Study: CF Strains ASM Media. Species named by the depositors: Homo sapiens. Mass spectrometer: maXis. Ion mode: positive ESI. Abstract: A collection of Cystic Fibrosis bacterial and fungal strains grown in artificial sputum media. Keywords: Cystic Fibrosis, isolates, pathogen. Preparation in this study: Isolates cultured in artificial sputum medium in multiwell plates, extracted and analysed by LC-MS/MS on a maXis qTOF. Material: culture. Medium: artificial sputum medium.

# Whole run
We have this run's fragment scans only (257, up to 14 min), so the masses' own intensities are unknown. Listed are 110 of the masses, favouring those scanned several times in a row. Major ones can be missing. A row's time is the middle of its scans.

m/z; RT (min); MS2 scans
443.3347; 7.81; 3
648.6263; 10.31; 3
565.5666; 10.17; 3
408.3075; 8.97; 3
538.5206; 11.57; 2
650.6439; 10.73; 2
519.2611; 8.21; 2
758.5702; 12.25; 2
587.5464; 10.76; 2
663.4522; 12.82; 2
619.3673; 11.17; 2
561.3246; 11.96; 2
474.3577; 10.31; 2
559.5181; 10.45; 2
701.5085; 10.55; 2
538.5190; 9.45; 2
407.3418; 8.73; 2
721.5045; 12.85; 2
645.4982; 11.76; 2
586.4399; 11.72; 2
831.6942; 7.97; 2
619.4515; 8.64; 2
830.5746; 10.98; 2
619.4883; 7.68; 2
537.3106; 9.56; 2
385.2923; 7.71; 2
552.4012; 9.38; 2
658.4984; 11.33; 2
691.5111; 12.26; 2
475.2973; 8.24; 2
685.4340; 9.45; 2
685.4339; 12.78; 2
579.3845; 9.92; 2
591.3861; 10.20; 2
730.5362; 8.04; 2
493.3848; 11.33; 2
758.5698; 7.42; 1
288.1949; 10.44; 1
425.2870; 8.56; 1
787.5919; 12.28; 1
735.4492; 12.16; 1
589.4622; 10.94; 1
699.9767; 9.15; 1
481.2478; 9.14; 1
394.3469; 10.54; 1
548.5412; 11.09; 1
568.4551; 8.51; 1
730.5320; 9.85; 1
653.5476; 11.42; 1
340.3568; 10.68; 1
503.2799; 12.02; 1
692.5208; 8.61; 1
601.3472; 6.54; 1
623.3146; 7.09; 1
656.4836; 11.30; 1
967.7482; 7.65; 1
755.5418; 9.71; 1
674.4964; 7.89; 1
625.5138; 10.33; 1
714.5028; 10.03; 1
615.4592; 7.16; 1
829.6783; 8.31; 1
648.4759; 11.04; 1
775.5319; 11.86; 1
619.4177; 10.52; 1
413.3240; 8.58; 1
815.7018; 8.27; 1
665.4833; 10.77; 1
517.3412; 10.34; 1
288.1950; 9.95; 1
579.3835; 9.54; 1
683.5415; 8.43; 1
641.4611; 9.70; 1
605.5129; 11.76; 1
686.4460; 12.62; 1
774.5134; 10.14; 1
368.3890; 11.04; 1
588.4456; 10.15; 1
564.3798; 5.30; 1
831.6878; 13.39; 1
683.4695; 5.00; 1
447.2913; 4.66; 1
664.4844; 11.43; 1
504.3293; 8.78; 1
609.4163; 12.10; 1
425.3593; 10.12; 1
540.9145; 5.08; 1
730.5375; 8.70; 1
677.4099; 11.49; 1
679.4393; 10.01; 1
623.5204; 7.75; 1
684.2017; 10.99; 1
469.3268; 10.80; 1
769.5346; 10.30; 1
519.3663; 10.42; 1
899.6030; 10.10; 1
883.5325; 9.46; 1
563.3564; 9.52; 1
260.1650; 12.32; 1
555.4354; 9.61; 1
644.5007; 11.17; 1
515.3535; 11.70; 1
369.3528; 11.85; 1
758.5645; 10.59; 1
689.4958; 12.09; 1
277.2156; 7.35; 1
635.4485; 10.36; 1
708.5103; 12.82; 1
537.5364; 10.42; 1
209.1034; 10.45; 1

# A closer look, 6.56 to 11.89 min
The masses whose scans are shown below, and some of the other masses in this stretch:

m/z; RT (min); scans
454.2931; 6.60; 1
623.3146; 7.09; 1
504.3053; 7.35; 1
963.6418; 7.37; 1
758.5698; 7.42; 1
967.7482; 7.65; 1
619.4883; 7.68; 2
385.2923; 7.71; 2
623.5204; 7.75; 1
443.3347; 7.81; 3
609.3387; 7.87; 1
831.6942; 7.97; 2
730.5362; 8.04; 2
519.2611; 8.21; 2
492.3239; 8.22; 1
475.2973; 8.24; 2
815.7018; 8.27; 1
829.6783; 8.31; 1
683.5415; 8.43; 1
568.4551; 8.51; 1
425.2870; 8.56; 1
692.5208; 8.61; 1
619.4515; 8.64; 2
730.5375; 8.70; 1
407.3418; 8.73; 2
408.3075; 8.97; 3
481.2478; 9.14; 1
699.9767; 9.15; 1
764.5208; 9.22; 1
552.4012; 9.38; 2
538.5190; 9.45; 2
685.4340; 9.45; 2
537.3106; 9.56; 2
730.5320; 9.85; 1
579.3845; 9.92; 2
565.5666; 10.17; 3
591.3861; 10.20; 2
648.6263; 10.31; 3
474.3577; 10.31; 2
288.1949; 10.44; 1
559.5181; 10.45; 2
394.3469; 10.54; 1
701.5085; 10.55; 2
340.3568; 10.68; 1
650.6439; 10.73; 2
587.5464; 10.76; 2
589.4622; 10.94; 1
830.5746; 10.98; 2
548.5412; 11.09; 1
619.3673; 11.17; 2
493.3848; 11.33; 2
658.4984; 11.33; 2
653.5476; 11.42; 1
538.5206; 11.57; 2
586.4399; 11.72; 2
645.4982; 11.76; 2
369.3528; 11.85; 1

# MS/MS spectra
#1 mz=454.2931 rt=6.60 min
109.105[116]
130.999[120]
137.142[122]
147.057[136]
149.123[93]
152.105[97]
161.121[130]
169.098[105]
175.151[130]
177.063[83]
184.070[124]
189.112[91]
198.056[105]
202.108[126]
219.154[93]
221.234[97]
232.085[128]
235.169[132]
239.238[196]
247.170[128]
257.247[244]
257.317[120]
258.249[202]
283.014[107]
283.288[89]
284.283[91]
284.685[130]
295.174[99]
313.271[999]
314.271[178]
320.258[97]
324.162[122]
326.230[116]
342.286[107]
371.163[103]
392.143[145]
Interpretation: Ion formula probably C21H45NO7P+. Likely class: Glycerophospholipids.
Peaks: 326.230 C18H32NO4+; 320.258 C20H34NO2+; 314.271 C18H36NO3+ (C3H9O4P lost); 313.271 C19H37O3+ (C2H8NO4P lost); 257.247 C16H33O2+ (C5H12NO5P lost); 247.170 C16H23O2+; 239.238 C16H31O+; 235.169 C15H23O2+; 202.108 C9H16NO4+; 189.112 C9H17O4+; 169.098 C6H18O3P+

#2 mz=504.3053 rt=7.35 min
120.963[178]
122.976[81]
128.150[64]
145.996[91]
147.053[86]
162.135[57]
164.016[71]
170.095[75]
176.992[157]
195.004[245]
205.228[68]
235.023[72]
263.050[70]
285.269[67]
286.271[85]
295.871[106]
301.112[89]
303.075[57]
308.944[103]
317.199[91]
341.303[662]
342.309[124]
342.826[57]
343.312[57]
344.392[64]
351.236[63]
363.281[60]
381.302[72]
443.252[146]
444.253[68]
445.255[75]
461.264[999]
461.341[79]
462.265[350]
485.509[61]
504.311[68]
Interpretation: Likely the lipid LPE 18:0 (C23H48NO7P, [M+Na]+).
Peaks: 504.311 C23H48NNaO7P+ (precursor); 461.264 C21H43NaO7P+ (C2H5N lost); 443.252 C21H41NaO6P+ (C2H7NO lost); 341.303 C21H41O3+ (C2H7NNaO4P lost); 176.992 C3H7NaO5P+

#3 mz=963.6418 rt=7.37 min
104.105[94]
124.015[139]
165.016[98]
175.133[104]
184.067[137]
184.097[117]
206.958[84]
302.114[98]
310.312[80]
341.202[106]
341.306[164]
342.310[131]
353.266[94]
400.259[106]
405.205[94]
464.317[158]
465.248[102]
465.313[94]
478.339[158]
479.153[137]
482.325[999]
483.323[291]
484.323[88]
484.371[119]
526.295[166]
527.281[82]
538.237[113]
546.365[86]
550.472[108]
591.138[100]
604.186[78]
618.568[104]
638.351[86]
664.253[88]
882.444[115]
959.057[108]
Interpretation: Comes out with scan 2, and together they fit one molecule, C23H48NO7P, as [M+Na]+ there and [2M+H]+ here. So this ion is probably C46H97N2O14P2+.
Peaks: 618.568 C36H76NO6+; 310.312 C20H40NO+; 302.114 C13H21NO5P+; 184.097 C9H14NO3+; 175.133 C9H19O3+; 165.016 C3H5N2O6+; 124.015 C2H7NO3P+

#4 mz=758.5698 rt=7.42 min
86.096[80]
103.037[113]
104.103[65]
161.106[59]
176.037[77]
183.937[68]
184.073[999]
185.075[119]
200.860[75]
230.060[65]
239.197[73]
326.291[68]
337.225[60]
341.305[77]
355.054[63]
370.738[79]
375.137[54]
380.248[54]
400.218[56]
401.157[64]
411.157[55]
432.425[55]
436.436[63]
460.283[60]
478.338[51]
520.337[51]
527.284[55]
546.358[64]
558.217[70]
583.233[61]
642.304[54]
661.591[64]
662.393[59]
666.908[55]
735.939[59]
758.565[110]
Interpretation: [M+H]+ of PC 34:2, C42H80NO8P (rule-based lipid annotation).
Peaks: 758.565 C42H81NO8P+ (precursor); 546.358 C28H53NO7P+; 520.337 C26H51NO7P+; 460.283 C23H43NO6P+; 341.305 C21H41O3+; 184.073 C5H15NO4P+; 86.096 C5H12N+

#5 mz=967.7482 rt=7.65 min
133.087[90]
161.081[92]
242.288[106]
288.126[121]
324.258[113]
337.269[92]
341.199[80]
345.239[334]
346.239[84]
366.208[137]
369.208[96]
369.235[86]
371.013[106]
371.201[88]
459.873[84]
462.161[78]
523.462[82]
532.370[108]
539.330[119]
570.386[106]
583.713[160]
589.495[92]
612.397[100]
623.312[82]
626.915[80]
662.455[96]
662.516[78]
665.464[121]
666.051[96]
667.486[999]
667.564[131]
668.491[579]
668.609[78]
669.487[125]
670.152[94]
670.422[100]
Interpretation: Ion formula probably C55H104N2O9P+.
Peaks: 668.609 C41H83NO3P+; 668.491 C34H71NO9P+; 366.208 C23H28NO3+; 346.239 C21H32NO3+; 345.239 C17H33N2O5+; 337.269 C16H37N2O5+; 161.081 C7H13O4+

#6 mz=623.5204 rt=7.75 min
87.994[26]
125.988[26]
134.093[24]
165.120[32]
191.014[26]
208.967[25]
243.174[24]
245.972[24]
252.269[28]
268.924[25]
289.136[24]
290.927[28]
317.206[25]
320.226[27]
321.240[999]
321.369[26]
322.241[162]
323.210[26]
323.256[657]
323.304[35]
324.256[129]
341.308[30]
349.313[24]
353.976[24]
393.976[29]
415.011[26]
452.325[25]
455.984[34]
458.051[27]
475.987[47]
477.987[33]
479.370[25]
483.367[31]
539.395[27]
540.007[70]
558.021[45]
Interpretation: Ion formula C36H72NaO6+; adduct and structure open.

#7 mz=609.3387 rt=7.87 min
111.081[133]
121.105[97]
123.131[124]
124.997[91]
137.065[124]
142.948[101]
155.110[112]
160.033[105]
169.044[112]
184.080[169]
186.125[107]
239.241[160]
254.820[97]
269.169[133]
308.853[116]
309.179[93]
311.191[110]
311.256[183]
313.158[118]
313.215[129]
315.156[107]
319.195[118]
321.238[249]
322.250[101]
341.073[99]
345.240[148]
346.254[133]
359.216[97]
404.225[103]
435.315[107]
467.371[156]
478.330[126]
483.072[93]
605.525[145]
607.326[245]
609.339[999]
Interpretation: Ion formula probably C34H50NaO8+. This ion alone may not settle the call.

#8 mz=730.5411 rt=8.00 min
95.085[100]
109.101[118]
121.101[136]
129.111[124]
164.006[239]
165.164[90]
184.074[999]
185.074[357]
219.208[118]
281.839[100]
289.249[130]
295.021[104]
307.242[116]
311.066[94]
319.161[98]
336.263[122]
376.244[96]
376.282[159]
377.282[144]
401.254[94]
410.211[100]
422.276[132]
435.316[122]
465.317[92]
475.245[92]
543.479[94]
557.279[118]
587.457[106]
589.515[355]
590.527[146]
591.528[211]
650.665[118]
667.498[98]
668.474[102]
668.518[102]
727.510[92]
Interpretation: Ion formula probably C40H77NO8P+. Likely class: Glycerophospholipids.
Peaks: 590.527 C34H73NO4P+ (C6H4O4 lost); 543.479 C36H63O3+; 475.245 C23H40O8P+; 311.066 C14H16O6P+; 184.074 C5H15NO4P+; 165.164 C12H21+; 121.101 C9H13+; 109.101 C8H13+; 95.085 C7H11+

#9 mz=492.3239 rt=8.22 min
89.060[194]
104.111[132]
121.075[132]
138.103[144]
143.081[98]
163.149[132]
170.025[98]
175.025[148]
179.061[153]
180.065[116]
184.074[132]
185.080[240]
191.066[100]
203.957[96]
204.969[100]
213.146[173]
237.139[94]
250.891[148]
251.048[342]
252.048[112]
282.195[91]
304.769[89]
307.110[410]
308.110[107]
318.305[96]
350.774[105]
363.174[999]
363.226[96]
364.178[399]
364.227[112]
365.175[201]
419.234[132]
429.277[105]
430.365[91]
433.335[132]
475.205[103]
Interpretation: Ion formula probably C28H47NO4P+. This ion alone may not settle the call.
Peaks: 419.234 C24H36O4P+ (C4H11N lost); 363.174 C20H28O4P+ (C8H19N lost); 307.110 C16H20O4P+ (C12H27N lost); 184.074 C5H15NO4P+; 163.149 C12H19+

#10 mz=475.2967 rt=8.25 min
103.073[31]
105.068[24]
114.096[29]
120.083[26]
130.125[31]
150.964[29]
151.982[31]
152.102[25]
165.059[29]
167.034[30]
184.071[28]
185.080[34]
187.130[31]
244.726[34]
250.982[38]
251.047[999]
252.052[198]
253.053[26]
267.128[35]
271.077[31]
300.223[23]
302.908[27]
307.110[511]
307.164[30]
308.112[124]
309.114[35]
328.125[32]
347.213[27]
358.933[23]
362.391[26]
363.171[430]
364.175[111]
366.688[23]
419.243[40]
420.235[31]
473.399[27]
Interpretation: Ion formula probably C28H44O4P+. A better scan would help confirm this.
Peaks: 363.171 C20H28O4P+ (C8H16 lost); 307.110 C16H20O4P+ (C12H24 lost)
Possible structures for C28H43O4P [M+H]+ (probability): CC(C)(C)CC(C)(C)c1ccc(OP(=O)(O)Oc2ccc(C(C)(C)CC(C)(C)C)cc2)cc1, p=15%; bis(4-tert-butylphenyl) 2-ethylhexyl phosphate, CCCCC(CC)COP(=O)(Oc1ccc(C(C)(C)C)cc1)Oc1ccc(C(C)(C)C)cc1, p=13%; something else, p=72%

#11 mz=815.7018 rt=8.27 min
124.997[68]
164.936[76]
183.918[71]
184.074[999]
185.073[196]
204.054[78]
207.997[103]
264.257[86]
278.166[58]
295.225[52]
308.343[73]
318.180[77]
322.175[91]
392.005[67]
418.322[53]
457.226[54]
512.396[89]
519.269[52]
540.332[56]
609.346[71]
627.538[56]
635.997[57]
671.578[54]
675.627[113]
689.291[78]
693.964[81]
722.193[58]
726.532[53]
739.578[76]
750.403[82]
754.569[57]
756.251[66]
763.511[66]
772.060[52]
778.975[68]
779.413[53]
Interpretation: SM 42:1;O2, C47H95N2O6P, [M+H]+; sphingomyelin by its class-specific fragments.
Peaks: 671.578 C40H80O5P+ (C7H16N2O lost); 318.180 C15H29NO4P+; 184.074 C5H15NO4P+; 124.997 C4HN2O3+

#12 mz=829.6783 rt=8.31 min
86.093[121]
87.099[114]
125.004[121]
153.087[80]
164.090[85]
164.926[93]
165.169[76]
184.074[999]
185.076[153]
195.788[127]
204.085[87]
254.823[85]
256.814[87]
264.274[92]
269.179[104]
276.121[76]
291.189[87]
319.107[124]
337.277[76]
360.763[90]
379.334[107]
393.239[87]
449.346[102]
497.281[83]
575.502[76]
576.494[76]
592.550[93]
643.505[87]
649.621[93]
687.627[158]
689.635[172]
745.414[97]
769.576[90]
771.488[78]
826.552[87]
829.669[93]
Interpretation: C47H94N2O7P+; most likely C47H90NO7P as [M+NH4]+. No structure assigned.
Peaks: 643.505 C37H72O6P+ (C10H22N2O lost); 184.074 C5H15NO4P+; 153.087 C4H13N2O4+

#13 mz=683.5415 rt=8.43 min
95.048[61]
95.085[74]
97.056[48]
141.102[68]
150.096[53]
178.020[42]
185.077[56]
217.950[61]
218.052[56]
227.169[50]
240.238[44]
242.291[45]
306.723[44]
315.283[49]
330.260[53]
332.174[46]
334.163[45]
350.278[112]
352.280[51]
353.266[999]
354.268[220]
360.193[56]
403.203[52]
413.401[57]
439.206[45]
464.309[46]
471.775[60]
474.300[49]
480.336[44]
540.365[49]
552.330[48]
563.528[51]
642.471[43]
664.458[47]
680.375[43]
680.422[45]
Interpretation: Ion formula probably C38H76NaO8+. A better scan would help confirm this.
Peaks: 413.401 C26H53O3+; 353.266 C19H38NaO4+; 95.085 C7H11+

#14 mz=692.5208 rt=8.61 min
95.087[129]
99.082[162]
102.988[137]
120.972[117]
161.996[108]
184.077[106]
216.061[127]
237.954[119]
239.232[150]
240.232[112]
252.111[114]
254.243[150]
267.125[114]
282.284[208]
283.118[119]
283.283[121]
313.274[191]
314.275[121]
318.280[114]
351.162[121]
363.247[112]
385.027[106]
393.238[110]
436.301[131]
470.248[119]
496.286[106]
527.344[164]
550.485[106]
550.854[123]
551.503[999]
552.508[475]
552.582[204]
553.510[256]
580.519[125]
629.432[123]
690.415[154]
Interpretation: Ion formula C37H75NO8P+; adduct and structure open. Likely class: Glycerophospholipids.
Peaks: 551.503 C35H67O4+ (C2H8NO4P lost); 550.485 C34H64NO4+; 393.238 C19H38O6P+; 318.280 C21H36NO+; 313.274 C19H37O3+; 267.125 C14H19O5+; 240.232 C15H30NO+; 184.077 C12H10NO+; 161.996 C4H5NO4P+; 95.087 C7H11+

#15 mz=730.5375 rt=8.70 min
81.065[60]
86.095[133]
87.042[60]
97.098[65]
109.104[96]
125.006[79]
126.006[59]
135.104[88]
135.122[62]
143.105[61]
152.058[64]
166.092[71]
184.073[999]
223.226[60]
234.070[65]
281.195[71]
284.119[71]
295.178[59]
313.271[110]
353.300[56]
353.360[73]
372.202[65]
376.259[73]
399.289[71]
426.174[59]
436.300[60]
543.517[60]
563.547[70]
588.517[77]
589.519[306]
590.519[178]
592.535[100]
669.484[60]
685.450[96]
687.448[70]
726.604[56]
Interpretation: Ion formula C40H77NO8P+; adduct and structure open. Likely class: Glycerophospholipids.
Peaks: 669.484 C38H70O7P+ (C2H7NO lost); 589.519 C38H69O4+ (C2H8NO4P lost); 543.517 C37H67O2+ (C3H10NO6P lost); 376.259 C19H39NO4P+; 313.271 C19H37O3+; 184.073 C5H15NO4P+

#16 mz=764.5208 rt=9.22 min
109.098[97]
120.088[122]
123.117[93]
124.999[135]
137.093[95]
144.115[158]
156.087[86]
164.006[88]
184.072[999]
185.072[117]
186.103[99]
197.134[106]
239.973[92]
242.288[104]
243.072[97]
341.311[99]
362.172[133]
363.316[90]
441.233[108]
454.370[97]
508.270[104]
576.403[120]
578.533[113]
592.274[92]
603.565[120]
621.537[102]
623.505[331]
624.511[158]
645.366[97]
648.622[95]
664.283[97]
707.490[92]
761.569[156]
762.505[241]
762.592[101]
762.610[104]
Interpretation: Ion formula probably C43H75NO8P+. Likely class: Glycerophospholipids.
Peaks: 623.505 C41H67O4+ (C2H8NO4P lost); 578.533 C40H68NO+ (C3H7O7P lost); 576.403 C30H59NO7P+ (C13H16O lost); 454.370 C30H48NO2+; 197.134 C15H17+; 184.072 C5H15NO4P+; 124.999 C2H6O4P+; 123.117 C9H15+

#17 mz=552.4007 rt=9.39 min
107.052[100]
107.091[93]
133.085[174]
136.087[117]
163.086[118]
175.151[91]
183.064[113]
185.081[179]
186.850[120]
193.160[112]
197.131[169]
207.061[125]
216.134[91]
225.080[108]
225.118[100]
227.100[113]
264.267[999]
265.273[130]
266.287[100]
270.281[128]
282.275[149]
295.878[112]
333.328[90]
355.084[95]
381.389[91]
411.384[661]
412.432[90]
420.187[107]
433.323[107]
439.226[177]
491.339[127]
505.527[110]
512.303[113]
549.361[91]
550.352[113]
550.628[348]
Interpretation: [M+H]+ of LPE 23:0, C28H58NO7P (rule-based lipid annotation).
Peaks: 411.384 C26H51O3+ (C2H8NO4P lost); 270.281 C17H36NO+; 264.267 C18H34N+; 193.160 C13H21O+; 185.081 C9H13O4+; 183.064 C9H11O4+

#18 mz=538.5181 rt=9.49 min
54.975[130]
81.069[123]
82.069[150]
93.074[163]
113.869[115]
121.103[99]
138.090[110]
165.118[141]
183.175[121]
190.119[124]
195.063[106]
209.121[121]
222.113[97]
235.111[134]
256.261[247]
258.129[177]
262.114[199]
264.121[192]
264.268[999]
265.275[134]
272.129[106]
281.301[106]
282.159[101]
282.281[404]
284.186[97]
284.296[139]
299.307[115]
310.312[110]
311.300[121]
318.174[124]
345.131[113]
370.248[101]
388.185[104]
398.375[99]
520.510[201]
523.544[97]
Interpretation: Level 3: Cer 18:1;O2/16:0 | C34H67NO3 | [M+H]+.
Peaks: 520.510 C34H66NO2+ (H2O lost); 310.312 C20H40NO+; 284.296 C18H38NO+; 282.281 C18H36NO+; 264.268 C18H34N+; 183.175 C12H23O+; 138.090 C8H12NO+; 81.069 C6H9+

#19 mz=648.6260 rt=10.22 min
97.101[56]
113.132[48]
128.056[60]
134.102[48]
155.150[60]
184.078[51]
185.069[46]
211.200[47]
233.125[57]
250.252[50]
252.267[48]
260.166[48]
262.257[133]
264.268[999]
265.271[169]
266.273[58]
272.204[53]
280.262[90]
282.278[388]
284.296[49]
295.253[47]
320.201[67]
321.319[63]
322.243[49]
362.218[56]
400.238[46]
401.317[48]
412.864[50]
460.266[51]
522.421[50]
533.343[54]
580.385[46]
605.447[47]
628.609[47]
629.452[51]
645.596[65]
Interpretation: Level 3: Cer 18:1;O2/24:1 | C42H81NO3 | [M+H]+.
Peaks: 284.296 C18H38NO+; 282.278 C18H36NO+; 280.262 C18H34NO+; 264.268 C18H34N+; 252.267 C17H34N+; 250.252 C17H32N+; 113.132 C8H17+; 97.101 C7H13+

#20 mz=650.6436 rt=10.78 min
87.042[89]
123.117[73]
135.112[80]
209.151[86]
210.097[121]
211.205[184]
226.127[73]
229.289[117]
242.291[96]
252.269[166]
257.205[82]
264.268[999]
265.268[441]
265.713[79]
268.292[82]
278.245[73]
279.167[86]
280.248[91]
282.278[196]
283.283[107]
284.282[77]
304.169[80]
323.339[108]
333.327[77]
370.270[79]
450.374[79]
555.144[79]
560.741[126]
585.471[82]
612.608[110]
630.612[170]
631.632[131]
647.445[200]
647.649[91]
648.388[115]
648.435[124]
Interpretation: Cer 18:1;O2/24:0, C42H83NO3, [M+H]+; ceramide by its class-specific fragments.
Peaks: 282.278 C18H36NO+; 264.268 C18H34N+; 252.269 C17H34N+; 211.205 C14H27O+; 123.117 C9H15+

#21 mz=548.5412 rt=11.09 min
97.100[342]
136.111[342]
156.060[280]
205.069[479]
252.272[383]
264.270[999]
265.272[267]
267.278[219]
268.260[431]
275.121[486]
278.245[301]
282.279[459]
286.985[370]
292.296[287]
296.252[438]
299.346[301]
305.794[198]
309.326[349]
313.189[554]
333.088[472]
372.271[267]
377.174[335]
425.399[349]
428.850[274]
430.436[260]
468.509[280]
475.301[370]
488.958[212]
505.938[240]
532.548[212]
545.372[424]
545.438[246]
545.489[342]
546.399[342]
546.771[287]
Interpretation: [M+H-H2O]+ of Cer 18:1;O2/18:0, C36H71NO3 (rule-based lipid annotation). Double-bond positions are not determined.
Peaks: 282.279 C18H36NO+; 264.270 C18H34N+

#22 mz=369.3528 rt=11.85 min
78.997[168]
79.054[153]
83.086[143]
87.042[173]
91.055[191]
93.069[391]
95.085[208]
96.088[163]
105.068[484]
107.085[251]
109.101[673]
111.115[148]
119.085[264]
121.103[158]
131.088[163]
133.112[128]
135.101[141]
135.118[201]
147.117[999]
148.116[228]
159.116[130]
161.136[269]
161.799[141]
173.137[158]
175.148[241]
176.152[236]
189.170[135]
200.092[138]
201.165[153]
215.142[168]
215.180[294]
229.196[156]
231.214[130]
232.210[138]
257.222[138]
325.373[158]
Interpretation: Ion formula C27H45+; adduct and structure open.
Peaks: 229.196 C17H25+ (C10H20 lost); 215.180 C16H23+ (C11H22 lost); 201.165 C15H21+ (C12H24 lost); 175.148 C13H19+ (C14H26 lost); 159.116 C12H15+; 147.117 C11H15+; 135.118 C10H15+; 119.085 C9H11+; 109.101 C8H13+; 107.085 C8H11+; 95.085 C7H11+; 93.069 C7H9+; 91.055 C7H7+; 83.086 C6H11+; 79.054 C6H7+

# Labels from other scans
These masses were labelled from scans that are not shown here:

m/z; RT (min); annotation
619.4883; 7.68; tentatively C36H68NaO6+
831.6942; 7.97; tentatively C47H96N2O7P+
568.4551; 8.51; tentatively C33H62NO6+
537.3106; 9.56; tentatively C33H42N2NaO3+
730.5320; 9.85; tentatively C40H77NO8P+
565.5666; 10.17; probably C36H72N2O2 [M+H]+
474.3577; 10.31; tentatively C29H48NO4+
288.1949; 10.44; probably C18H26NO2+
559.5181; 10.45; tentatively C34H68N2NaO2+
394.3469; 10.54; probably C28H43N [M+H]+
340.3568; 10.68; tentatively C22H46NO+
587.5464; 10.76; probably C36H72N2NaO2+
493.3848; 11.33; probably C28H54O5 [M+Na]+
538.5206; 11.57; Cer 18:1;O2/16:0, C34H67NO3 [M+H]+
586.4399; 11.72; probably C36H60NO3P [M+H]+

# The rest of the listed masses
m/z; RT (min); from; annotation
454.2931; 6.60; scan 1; tentatively C21H45NO7P+
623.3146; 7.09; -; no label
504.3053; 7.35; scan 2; likely LPE 18:0, C23H48NO7P [M+Na]+
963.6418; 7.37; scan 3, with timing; probably [2M+H]+ of the molecule that gives 504.3053 (likely LPE 18:0)
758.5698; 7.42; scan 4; PC 34:2, C42H80NO8P [M+H]+
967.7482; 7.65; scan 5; tentatively C55H104N2O9P+
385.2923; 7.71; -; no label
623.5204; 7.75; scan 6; C36H72NaO6+
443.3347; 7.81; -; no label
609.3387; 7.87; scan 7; tentatively C34H50NaO8+
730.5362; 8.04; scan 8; tentatively C40H77NO8P+
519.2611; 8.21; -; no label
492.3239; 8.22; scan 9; tentatively C28H47NO4P+
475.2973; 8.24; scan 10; tentatively C28H44O4P+
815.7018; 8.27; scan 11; SM 42:1;O2, C47H95N2O6P [M+H]+
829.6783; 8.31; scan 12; probably C47H90NO7P [M+NH4]+
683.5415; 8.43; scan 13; tentatively C38H76NaO8+
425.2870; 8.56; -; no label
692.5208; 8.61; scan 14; C37H75NO8P+
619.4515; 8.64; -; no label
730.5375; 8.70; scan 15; C40H77NO8P+
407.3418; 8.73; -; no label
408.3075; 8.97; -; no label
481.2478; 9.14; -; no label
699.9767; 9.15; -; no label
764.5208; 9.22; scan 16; tentatively C43H75NO8P+
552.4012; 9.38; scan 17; LPE 23:0, C28H58NO7P [M+H]+
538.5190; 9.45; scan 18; Cer 18:1;O2/16:0, C34H67NO3 [M+H]+
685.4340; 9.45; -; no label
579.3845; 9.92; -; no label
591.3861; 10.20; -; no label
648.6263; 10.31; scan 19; Cer 18:1;O2/24:1, C42H81NO3 [M+H]+
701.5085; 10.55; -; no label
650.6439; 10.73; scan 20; Cer 18:1;O2/24:0, C42H83NO3 [M+H]+
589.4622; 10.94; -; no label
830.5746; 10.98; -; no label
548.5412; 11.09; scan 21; Cer 18:1;O2/18:0, C36H71NO3 [M+H-H2O]+
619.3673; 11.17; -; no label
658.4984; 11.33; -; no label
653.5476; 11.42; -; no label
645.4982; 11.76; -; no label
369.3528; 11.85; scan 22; C27H45+

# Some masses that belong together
- At 7.35 min, 2 masses probably come from one molecule, likely LPE 18:0 (C23H48NO7P): 504.3053 [M+Na]+ and 963.6418 [2M+H]+.